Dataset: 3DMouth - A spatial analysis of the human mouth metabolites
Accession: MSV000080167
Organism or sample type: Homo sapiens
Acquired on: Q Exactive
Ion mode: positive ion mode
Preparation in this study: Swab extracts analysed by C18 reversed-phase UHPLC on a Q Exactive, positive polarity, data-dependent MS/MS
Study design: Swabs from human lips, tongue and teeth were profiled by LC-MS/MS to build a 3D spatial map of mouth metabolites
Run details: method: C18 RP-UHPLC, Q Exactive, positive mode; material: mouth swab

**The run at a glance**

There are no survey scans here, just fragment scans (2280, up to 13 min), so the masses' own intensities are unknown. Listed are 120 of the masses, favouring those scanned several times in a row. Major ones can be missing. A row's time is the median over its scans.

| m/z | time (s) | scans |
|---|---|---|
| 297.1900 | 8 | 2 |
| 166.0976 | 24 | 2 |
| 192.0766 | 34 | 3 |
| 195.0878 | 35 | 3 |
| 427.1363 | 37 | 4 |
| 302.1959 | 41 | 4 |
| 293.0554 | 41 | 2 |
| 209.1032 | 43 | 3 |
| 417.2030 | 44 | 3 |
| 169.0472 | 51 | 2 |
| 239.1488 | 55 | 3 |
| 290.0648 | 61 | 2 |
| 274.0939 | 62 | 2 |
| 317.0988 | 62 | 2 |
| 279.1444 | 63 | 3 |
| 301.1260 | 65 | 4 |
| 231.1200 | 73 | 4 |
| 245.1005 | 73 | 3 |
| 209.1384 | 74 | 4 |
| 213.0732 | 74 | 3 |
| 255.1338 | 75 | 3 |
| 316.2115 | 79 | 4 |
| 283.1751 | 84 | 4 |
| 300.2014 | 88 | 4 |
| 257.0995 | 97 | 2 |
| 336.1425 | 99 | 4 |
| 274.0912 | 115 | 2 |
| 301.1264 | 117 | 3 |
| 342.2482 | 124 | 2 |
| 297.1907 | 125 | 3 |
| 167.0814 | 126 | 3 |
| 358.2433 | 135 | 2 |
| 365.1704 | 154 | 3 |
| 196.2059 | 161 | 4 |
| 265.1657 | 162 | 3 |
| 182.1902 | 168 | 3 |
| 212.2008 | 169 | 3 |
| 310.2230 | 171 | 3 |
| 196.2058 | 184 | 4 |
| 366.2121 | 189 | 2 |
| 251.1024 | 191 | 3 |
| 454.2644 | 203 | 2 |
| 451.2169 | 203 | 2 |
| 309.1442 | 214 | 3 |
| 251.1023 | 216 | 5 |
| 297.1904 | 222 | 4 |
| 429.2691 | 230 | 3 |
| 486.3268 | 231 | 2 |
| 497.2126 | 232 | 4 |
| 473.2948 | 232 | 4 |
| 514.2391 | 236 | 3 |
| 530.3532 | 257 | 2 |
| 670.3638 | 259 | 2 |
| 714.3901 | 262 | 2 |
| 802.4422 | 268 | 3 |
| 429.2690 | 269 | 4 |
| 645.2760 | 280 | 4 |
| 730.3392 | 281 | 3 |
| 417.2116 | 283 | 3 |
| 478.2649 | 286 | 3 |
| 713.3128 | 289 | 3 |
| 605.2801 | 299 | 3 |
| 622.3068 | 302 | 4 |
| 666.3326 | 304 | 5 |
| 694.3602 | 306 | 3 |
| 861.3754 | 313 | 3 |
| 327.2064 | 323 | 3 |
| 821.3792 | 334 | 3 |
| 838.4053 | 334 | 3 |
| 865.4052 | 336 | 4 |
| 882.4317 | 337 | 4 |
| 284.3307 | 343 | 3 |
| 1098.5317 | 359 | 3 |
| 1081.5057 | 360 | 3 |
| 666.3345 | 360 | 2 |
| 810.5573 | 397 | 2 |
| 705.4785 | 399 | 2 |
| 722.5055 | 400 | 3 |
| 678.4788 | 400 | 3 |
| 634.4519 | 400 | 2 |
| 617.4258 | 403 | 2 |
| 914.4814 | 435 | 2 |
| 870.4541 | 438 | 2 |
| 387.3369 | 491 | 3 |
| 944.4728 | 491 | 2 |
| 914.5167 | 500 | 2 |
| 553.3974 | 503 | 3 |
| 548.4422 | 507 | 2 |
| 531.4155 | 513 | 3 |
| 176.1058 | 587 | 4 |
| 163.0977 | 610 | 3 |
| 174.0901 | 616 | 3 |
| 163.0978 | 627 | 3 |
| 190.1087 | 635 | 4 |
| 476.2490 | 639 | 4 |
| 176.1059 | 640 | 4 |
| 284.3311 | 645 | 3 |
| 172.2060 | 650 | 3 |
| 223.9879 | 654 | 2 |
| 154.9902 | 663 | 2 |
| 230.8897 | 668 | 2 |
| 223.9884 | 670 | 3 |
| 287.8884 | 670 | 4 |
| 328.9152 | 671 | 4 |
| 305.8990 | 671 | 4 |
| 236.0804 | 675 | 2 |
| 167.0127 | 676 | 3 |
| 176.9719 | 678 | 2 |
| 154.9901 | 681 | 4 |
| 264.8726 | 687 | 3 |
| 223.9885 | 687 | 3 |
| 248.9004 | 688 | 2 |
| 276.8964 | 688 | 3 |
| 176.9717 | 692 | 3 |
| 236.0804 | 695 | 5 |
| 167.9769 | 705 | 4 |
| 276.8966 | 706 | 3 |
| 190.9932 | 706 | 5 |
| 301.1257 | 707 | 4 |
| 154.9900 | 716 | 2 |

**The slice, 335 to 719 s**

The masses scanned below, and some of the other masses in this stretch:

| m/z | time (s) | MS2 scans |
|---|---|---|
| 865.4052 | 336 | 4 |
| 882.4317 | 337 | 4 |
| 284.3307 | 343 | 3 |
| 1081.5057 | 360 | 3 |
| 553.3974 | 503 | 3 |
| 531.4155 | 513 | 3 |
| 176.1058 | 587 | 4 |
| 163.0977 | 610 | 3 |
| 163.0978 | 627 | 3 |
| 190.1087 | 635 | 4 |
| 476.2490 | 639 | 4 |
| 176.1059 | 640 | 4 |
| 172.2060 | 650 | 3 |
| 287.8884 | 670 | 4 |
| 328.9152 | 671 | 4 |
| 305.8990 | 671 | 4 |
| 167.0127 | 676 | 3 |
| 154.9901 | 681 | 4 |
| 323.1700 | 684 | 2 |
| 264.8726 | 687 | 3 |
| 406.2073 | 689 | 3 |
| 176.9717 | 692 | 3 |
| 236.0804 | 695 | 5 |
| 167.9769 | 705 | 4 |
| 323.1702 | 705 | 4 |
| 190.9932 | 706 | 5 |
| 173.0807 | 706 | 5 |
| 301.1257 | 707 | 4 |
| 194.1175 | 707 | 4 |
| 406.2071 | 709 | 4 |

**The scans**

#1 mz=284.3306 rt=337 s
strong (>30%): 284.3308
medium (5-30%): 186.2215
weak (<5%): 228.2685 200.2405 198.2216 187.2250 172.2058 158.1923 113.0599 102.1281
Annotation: Tentative composition C19H42N+. Confidence 0.73.
Fragment ions:
m/z 284.3308 precursor
m/z 228.2685 C15H34N+ loss of C4H8
m/z 198.2216 C13H28N+ loss of C6H14
m/z 186.2215 C12H28N+ loss of C7H14
m/z 172.2058 C11H26N+
m/z 158.1923 C10H24N+
m/z 102.1281 C6H16N+

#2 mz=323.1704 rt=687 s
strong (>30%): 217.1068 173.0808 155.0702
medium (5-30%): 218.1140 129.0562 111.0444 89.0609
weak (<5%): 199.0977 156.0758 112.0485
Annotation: The ion is C14H27O8+. Confidence 0.98. Class: Fatty Acyls.
Fragment ions:
m/z 217.1068 C10H17O5+
m/z 173.0808 C8H13O4+
m/z 129.0562 C6H9O3+
m/z 111.0444 C6H7O2+
m/z 89.0609 C4H9O2+

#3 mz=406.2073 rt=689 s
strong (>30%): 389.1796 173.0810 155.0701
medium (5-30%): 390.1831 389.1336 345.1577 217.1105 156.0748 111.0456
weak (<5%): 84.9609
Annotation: The ion is C18H32NO9+. Confidence 0.99.
Fragment ions:
m/z 389.1796 C18H29O9+ loss of NH3
m/z 345.1577 C16H25O8+ loss of C2H7NO
m/z 173.0810 C8H13O4+
m/z 111.0456 C6H7O2+

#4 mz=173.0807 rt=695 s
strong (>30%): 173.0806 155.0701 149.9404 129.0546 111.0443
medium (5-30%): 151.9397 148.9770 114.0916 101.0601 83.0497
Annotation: The ion is C8H13O4+. Possibly formed in the source. Confidence 0.99.
Fragment ions:
m/z 173.0806 precursor
m/z 129.0546 C6H9O3+ loss of C2H4O
m/z 111.0443 C6H7O2+ loss of C2H6O2
m/z 101.0601 C5H9O2+ loss of C3H4O2
m/z 83.0497 C5H7O+ loss of C3H6O3

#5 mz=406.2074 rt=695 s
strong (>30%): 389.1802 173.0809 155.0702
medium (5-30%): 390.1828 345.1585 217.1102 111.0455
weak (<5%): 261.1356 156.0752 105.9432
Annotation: The ion is C18H32NO9+. Confidence 0.99.
Fragment ions:
m/z 389.1802 C18H29O9+ loss of NH3
m/z 345.1585 C16H25O8+ loss of C2H7NO
m/z 173.0809 C8H13O4+
m/z 111.0455 C6H7O2+

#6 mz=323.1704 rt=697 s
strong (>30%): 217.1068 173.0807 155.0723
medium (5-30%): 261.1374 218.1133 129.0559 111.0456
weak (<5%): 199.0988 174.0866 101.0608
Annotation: The ion is C14H27O8+. Confidence 0.98. Class: Fatty Acyls.
Fragment ions:
m/z 217.1068 C10H17O5+
m/z 173.0807 C8H13O4+
m/z 129.0559 C6H9O3+
m/z 111.0456 C6H7O2+

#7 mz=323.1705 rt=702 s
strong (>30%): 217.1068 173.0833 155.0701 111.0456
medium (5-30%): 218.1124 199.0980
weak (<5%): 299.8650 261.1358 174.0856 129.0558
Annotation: The ion is C14H27O8+. Confidence 0.98.
Fragment ions:
m/z 217.1068 C10H17O5+
m/z 111.0456 C6H7O2+

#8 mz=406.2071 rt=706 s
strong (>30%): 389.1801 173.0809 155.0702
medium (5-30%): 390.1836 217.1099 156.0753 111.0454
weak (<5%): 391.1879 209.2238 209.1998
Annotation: The ion is C18H32NO9+. Confidence 0.99.
Fragment ions:
m/z 389.1801 C18H29O9+ loss of NH3
m/z 173.0809 C8H13O4+
m/z 111.0454 C6H7O2+

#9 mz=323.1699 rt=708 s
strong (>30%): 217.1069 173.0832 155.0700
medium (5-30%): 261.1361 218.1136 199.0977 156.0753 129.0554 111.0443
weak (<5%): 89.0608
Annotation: The ion is C14H27O8+. Confidence 0.98.
Fragment ions:
m/z 261.1361 C12H21O6+ loss of C2H6O2
m/z 217.1069 C10H17O5+
m/z 173.0832 C8H13O4+
m/z 129.0554 C6H9O3+
m/z 111.0443 C6H7O2+

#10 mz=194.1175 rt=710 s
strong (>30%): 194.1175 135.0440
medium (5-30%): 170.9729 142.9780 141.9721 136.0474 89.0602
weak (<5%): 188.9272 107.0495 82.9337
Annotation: The ion is C11H16NO2+. Confidence 0.99.
Fragment ions:
m/z 194.1175 precursor
m/z 135.0440 C8H7O2+ loss of C3H9N
m/z 107.0495 C7H7O+ loss of C4H9NO

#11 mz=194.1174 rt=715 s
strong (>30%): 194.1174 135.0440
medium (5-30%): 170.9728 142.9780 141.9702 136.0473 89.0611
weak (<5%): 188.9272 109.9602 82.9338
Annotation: The ion is C11H16NO2+. Confidence 0.99.
Fragment ions:
m/z 194.1174 precursor
m/z 135.0440 C8H7O2+ loss of C3H9N

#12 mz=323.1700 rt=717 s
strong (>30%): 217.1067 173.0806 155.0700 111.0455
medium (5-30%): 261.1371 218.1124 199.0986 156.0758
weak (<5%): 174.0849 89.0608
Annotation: The ion is C14H27O8+. Confidence 0.98.
Fragment ions:
m/z 217.1067 C10H17O5+
m/z 173.0806 C8H13O4+
m/z 111.0455 C6H7O2+

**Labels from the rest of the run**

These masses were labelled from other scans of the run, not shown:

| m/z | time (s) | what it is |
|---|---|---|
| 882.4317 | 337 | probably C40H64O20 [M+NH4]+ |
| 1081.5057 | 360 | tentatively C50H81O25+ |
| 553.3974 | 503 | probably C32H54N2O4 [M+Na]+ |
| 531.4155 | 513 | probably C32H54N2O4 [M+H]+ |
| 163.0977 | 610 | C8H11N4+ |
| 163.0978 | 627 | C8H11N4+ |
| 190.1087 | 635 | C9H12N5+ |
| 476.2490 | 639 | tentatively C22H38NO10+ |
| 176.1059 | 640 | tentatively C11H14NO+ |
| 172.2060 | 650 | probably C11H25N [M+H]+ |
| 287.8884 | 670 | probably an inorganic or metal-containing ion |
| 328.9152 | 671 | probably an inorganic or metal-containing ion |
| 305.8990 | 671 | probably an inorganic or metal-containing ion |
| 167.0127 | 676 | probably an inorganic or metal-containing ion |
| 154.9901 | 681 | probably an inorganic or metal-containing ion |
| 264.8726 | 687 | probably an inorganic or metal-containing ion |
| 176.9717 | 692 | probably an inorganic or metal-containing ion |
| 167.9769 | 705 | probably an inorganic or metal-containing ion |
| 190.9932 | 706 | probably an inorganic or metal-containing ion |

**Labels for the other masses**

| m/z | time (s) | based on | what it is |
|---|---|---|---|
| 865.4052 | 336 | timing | probably [M+H]+ of the molecule that gives 882.4317 (C40H64O20) |
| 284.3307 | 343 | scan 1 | tentatively C19H42N+ |
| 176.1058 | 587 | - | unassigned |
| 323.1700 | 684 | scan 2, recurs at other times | C14H27O8+ (perhaps background, or a peak's tail) |
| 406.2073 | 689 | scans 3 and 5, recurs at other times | C18H32NO9+ (perhaps background, or a peak's tail) |
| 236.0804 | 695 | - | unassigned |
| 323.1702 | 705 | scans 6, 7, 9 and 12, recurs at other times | C14H27O8+ (perhaps background, or a peak's tail) |
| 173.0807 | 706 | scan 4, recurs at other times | C8H13O4+ (perhaps background, or a peak's tail) |
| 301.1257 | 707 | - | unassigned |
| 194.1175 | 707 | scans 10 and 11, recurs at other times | C11H16NO2+ (perhaps background, or a peak's tail) |
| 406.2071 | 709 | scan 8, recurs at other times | C18H32NO9+ (perhaps background, or a peak's tail) |

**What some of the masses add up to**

- At 337 s, 2 masses probably come from one molecule, C40H64O20: 882.4317 [M+NH4]+ and 865.4052 [M+H]+.